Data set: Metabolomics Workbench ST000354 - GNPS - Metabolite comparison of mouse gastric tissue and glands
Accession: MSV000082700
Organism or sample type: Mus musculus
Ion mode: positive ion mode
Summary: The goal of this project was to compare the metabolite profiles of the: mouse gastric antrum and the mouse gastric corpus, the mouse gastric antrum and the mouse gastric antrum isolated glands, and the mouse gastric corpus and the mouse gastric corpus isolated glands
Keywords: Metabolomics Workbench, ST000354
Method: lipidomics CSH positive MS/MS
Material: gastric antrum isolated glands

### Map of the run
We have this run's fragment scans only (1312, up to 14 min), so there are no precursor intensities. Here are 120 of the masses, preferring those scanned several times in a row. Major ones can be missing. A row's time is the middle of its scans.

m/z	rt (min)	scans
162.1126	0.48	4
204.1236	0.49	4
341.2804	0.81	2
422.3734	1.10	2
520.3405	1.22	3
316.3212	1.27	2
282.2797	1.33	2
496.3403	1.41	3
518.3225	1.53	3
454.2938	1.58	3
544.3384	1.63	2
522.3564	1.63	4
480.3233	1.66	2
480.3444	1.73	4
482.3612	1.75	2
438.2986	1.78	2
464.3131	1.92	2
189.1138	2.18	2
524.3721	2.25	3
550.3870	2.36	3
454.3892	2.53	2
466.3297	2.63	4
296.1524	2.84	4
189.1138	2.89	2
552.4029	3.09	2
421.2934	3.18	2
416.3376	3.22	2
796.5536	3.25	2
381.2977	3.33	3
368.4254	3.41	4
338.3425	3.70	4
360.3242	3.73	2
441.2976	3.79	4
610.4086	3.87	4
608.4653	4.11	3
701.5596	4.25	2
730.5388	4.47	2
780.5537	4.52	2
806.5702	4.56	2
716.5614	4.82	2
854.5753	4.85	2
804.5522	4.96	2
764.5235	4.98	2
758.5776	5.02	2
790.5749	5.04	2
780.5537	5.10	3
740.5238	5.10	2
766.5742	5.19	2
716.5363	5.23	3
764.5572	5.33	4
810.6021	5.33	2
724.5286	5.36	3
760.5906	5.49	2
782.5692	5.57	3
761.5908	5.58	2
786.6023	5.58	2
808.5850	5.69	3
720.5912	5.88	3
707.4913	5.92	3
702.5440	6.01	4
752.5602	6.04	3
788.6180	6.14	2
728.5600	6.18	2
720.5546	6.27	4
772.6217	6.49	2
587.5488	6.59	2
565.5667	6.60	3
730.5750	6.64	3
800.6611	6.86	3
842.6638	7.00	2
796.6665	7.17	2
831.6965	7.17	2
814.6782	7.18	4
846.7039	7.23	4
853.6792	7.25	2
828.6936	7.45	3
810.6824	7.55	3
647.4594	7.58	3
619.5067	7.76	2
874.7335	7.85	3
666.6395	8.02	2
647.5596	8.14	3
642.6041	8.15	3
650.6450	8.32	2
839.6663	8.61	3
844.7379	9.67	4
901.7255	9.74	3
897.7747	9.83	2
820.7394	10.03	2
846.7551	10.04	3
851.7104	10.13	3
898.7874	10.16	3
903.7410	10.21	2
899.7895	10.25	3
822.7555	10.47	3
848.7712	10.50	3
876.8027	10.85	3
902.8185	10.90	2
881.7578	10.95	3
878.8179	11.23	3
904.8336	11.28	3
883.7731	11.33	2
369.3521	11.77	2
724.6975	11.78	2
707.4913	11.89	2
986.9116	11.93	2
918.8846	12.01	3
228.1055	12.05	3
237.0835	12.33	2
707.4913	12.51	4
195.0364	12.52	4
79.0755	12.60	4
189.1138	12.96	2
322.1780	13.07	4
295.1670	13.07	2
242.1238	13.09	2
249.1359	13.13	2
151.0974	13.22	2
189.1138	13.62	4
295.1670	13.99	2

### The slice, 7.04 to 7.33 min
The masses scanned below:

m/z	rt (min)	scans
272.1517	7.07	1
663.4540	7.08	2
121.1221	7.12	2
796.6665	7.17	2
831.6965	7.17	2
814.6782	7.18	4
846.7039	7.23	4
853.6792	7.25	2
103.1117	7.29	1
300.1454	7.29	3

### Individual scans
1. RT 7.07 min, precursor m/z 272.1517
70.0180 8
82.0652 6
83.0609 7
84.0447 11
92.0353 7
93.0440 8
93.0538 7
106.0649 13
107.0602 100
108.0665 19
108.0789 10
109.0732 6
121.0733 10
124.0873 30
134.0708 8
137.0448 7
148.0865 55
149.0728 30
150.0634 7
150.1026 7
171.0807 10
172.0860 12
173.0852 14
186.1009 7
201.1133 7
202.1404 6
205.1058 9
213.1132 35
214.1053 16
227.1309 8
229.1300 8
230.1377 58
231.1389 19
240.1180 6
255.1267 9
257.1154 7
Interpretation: Low-mass fragments fit 150.1026 C8H12N3+, 148.0865 C8H10N3+, 134.0708 C7H8N3+, 107.0602 C6H7N2+, 106.0649 C7H8N+, 84.0447 C4H6NO+, 83.0609 C4H7N2+, 82.0652 C5H8N+. Formula: undetermined. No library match.

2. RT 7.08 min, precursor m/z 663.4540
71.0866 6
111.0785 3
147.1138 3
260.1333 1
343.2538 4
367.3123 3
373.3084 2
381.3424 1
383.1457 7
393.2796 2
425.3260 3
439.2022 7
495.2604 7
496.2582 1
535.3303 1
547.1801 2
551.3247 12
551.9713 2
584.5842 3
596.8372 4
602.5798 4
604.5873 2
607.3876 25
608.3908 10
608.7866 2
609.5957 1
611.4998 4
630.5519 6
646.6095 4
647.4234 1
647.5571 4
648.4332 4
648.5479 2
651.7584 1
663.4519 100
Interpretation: Ion formula C42H64O4P+; adduct and structure open.

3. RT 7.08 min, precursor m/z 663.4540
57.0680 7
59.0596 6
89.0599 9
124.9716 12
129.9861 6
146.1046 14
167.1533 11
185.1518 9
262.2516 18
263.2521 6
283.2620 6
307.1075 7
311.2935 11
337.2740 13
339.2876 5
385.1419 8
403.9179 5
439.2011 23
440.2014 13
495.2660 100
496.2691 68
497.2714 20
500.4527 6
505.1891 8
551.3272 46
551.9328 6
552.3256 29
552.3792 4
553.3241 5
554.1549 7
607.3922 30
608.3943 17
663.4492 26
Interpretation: Likely Tris(2,4-di-tert-butylphenyl)phosphate, CC(C)(C)c1ccc(OP(=O)(Oc2ccc(C(C)(C)C)cc2C(C)(C)C)Oc2ccc(C(C)(C)C)cc2C(C)(C)C)c(C(C)(C)C)c1 or a close isomer (C42H63O4P, [M+H]+).

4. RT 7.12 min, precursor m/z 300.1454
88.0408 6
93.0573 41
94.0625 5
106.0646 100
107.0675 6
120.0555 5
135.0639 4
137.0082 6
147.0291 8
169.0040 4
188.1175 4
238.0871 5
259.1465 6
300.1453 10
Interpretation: Low-mass fragments fit 120.0555 C6H6N3+, 106.0646 C7H8N+. Candidate ion formulas, none certain: C14H22NO6+, score 0.17. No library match.

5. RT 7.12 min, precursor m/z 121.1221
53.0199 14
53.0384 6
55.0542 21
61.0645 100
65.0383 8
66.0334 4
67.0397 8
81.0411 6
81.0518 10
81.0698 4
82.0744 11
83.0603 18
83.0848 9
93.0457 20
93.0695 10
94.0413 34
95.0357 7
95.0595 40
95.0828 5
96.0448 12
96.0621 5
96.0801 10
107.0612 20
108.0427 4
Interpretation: The ion at 61.0645 would be the monomer if this is a proton-bound dimer. Low-mass fragments fit 61.0645 C3H9O+. Formula: undetermined. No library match.

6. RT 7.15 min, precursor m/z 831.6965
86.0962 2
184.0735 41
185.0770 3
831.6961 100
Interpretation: Probably SM 42:1;O3, C47H95N2O7P, as [M+H]+. Another ion of the same compound would help confirm this. Confidence 0.81.
Assigned peaks:
  86.0962 C5H12N+
  184.0735 C5H15NO4P+
  831.6961 precursor

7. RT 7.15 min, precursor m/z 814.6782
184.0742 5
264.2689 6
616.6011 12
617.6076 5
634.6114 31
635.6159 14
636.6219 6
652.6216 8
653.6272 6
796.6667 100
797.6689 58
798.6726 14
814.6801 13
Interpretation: Lipid HexCer 41:1;O3 (C47H91NO9, [M+H]+); chains and positions are not fixed. Confidence 0.92.
Assigned peaks:
  264.2689 C18H34N+
  616.6011 C41H78NO2+
  634.6114 C41H80NO3+
  652.6216 C41H82NO4+
  796.6667 C47H90NO8+
  814.6801 precursor

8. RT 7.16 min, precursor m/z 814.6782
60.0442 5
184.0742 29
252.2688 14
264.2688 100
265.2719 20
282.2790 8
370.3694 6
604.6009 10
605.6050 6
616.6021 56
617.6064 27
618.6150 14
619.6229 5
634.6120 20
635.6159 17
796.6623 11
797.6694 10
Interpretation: Likely formula C47H91NO9 ([M+H]+, ion C47H92NO9+). Confidence 0.98. Likely class: Sphingolipids.
Assigned peaks:
  60.0442 C2H6NO+
  252.2688 C17H34N+
  264.2688 C18H34N+
  282.2790 C18H36NO+
  604.6009 C40H78NO2+
  616.6021 C41H78NO2+
  634.6120 C41H80NO3+

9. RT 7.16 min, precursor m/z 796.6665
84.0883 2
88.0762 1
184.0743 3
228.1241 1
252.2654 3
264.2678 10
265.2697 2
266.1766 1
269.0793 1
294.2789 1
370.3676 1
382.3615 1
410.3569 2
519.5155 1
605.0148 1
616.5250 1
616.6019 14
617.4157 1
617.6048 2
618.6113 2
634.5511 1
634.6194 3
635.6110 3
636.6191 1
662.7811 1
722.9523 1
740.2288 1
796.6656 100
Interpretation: Comes out with scan 7, and the two masses fit one molecule, C47H91NO9, as [M+H]+ there and [M+H-H2O]+ here. Going by this scan only: HexCer 18:1;O2/23:1, C47H89NO8, [M+H]+; hexosylceramide by its class-specific fragments.
Assigned peaks:
  88.0762 C4H10NO+
  264.2678 C18H34N+
  294.2789 C19H36NO+
  370.3676 C23H48NO2+
  616.6019 C41H78NO2+
  618.6113 C45H78+•
  635.6110 C45H79O+
  796.6656 precursor

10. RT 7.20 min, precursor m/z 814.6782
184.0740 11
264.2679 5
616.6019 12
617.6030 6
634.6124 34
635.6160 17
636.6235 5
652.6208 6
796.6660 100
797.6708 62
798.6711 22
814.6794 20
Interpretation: Lipid HexCer 41:1;O3 (C47H91NO9, [M+H]+); chains and positions are not fixed. Confidence 0.92.
Assigned peaks:
  264.2679 C18H34N+
  616.6019 C41H78NO2+
  617.6030 C45H77+
  634.6124 C41H80NO3+
  652.6208 C41H82NO4+
  796.6660 C47H90NO8+
  814.6794 precursor

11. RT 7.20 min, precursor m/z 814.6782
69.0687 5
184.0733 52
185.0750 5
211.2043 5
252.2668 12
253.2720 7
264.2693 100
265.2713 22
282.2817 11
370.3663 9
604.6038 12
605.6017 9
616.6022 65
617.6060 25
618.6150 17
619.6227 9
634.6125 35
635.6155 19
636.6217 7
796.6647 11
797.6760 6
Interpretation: Mass differences fit H2O to 796.6647, C6H12O6 to 634.6125. Formula: undetermined. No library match.

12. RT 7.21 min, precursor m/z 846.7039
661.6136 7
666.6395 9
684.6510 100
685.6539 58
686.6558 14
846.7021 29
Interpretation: Lipid HexCer 42:0;O4 (C48H95NO10, [M+H]+); chains and positions are not fixed. Confidence 0.92.
Assigned peaks:
  666.6395 C42H84NO4+
  684.6510 C42H86NO5+
  846.7021 precursor

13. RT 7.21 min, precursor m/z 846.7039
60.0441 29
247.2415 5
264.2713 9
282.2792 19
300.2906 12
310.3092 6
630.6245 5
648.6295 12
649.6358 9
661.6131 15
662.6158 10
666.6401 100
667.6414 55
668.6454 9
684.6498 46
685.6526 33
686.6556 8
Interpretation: Likely formula C48H95NO10 ([M+H]+, ion C48H96NO10+). Confidence 0.95. Likely class: Sphingolipids.
Assigned peaks:
  60.0441 C2H6NO+
  247.2415 C18H31+
  282.2792 C18H36NO+
  300.2906 C18H38NO2+
  310.3092 C20H40NO+
  648.6295 C42H82NO3+
  666.6401 C42H84NO4+
  684.6498 C42H86NO5+

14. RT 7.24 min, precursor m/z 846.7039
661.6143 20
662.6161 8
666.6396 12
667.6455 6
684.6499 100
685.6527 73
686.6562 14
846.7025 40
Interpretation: Lipid HexCer 42:0;O4 (C48H95NO10, [M+H]+); chains and positions are not fixed. Confidence 0.91.
Assigned peaks:
  666.6396 C42H84NO4+
  684.6499 C42H86NO5+
  846.7025 precursor

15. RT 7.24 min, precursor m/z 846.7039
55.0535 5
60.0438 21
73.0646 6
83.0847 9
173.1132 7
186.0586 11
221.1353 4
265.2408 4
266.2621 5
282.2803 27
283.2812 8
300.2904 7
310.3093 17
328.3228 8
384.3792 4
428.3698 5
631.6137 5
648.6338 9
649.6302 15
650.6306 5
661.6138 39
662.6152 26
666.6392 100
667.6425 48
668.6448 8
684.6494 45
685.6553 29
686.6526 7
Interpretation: Likely formula C48H95NO10 ([M+H]+, ion C48H96NO10+). Confidence 0.93. Likely class: Sphingolipids.
Assigned peaks:
  55.0535 C4H7+
  60.0438 C2H6NO+
  73.0646 C4H9O+
  83.0847 C6H11+
  300.2904 C18H38NO2+
  310.3093 C20H40NO+
  649.6302 C46H81O+
  666.6392 C42H84NO4+
  684.6494 C42H86NO5+

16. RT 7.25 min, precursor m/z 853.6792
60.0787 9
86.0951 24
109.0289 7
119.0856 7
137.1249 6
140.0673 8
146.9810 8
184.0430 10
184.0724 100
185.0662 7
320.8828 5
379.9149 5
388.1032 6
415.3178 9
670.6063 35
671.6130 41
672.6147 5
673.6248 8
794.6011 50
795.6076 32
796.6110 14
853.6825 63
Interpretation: Low-mass fragments fit 119.0856 C9H11+, 109.0289 C6H5O2+. Formula: undetermined. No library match.

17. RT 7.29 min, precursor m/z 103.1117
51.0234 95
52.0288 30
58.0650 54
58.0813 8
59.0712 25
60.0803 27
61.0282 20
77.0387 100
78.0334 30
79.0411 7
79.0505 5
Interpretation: Low-mass fragments fit 60.0803 C3H10N+, 58.0650 C3H8N+. Formula: undetermined. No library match.

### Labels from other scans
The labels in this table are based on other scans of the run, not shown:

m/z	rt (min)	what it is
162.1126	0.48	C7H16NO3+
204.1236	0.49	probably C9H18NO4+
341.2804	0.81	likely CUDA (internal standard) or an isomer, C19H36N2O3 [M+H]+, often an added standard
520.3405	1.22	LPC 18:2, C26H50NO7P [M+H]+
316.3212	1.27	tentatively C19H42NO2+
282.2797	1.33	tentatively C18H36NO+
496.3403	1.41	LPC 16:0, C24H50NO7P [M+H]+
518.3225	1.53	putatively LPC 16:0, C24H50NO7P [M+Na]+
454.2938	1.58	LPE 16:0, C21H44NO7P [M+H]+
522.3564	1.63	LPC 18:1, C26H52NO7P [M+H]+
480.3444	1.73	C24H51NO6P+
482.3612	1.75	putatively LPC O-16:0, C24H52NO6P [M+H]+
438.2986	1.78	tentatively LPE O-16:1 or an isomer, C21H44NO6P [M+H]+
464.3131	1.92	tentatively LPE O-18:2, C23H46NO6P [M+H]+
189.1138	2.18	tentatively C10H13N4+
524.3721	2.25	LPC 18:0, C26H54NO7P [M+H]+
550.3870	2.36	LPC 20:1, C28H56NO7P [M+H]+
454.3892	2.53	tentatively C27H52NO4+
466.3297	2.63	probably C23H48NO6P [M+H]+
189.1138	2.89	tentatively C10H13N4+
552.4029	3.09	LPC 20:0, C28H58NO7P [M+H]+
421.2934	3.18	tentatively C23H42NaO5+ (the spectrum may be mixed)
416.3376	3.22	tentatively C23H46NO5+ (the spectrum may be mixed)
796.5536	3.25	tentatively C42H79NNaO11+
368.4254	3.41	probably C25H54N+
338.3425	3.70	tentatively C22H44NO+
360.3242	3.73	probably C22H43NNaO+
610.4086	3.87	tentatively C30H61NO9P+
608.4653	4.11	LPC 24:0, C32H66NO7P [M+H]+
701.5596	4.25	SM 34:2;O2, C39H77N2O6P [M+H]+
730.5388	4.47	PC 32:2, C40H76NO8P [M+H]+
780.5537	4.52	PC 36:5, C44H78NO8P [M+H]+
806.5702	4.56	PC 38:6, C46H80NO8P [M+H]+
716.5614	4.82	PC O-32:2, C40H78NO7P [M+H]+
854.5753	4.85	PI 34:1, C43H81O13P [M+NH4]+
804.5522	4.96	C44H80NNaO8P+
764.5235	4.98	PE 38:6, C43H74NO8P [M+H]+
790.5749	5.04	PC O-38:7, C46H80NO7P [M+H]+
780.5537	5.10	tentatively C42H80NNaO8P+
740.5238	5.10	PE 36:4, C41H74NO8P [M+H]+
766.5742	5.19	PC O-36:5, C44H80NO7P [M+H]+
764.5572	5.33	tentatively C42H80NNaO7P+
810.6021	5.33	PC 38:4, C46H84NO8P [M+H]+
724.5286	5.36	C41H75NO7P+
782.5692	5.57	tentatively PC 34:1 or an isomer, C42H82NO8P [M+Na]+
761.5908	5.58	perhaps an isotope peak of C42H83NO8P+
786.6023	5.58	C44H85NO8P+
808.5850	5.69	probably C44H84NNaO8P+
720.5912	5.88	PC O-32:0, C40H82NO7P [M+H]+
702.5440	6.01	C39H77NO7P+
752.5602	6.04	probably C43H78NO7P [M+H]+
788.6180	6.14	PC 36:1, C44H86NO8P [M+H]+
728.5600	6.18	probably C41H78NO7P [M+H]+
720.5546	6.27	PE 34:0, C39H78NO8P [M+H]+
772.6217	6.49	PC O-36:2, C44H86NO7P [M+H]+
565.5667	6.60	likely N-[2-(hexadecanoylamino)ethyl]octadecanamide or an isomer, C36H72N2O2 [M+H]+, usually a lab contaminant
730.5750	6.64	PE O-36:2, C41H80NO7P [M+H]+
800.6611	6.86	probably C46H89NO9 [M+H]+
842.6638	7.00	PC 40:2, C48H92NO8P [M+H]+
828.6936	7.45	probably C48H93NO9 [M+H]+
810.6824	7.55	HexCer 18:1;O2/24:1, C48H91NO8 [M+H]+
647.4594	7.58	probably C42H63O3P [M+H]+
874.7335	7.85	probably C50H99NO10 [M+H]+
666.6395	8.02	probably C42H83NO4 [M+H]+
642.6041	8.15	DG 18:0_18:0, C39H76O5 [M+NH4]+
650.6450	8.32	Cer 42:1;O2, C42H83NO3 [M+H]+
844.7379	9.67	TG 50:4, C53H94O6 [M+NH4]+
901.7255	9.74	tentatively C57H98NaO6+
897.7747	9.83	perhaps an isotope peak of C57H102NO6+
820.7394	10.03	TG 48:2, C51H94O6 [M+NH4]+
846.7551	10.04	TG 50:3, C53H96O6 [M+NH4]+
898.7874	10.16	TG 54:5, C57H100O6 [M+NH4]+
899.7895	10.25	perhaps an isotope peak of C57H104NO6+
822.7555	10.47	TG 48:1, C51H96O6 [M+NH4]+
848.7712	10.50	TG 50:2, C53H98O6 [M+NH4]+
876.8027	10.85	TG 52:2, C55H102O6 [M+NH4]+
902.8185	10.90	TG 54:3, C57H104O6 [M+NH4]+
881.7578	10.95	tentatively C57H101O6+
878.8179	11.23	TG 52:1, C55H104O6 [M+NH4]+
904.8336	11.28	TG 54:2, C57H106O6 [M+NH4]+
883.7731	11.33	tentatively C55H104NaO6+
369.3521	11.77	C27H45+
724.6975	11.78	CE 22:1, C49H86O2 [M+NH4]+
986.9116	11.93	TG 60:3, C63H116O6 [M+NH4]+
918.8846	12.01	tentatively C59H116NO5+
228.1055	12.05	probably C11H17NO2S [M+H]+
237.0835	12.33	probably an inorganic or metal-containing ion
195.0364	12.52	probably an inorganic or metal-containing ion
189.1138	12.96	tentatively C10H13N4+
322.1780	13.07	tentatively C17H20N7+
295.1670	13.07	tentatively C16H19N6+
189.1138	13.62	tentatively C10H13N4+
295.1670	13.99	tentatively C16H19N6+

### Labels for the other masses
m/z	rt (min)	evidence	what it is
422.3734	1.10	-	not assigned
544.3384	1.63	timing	probably [M+Na]+ of the molecule that gives 522.3564 (LPC 18:1)
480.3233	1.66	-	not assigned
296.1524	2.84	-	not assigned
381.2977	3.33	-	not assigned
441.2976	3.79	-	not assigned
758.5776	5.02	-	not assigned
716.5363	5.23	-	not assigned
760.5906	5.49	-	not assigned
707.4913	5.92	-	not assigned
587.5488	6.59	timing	probably [M+Na]+ of the molecule that gives 565.5667 (likely N-[2-(hexadecanoylamino)ethyl]octadecanamide or an isomer), usually a lab contaminant
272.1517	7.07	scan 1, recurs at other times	not assigned (perhaps background, or a peak's tail)
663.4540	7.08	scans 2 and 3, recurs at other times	likely Tris(2,4-di-tert-butylphenyl)phosphate or an isomer, C42H63O4P [M+H]+, usually a lab contaminant (perhaps background, or a peak's tail)
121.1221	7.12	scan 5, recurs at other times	not assigned (perhaps background, or a peak's tail)
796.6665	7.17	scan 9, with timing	HexCer 18:1;O2/23:1, C47H89NO8 [M+H]+, though it may just be [M+H-H2O]+ of the molecule that gives 814.6782 (HexCer 41:1;O3)
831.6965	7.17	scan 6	likely SM 42:1;O3, C47H95N2O7P [M+H]+
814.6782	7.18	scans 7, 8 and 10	HexCer 41:1;O3, C47H91NO9 [M+H]+
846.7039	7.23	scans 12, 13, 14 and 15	HexCer 42:0;O4, C48H95NO10 [M+H]+
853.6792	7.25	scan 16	not assigned
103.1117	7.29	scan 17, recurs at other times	not assigned (perhaps background, or a peak's tail)
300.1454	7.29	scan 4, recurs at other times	not assigned (perhaps background, or a peak's tail)
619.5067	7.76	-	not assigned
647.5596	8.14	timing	probably [M+Na]+ of the molecule that gives 642.6041 (DG 18:0_18:0)
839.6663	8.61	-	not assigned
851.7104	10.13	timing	probably [M+Na]+ of the molecule that gives 846.7551 (TG 50:3)
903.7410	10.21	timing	probably [M+Na]+ of the molecule that gives 898.7874 (TG 54:5)
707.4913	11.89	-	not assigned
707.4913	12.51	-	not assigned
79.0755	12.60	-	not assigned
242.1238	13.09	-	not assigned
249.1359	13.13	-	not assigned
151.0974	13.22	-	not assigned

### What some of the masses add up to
- At 1.63 min, 2 masses probably come from one molecule, LPC 18:1 (C26H52NO7P): 522.3564 [M+H]+ and 544.3384 [M+Na]+.
- At 6.60 min, 2 masses probably come from one molecule, likely N-[2-(hexadecanoylamino)ethyl]octadecanamide or an isomer (C36H72N2O2), usually a lab contaminant: 565.5667 [M+H]+ and 587.5488 [M+Na]+.
- At 8.15 min, 2 masses probably come from one molecule, DG 18:0_18:0 (C39H76O5): 642.6041 [M+NH4]+ and 647.5596 [M+Na]+.
- At 10.04 min, 2 masses probably come from one molecule, TG 50:3 (C53H96O6): 846.7551 [M+NH4]+ and 851.7104 [M+Na]+.
- At 10.16 min, 2 masses probably come from one molecule, TG 54:5 (C57H100O6): 898.7874 [M+NH4]+ and 903.7410 [M+Na]+.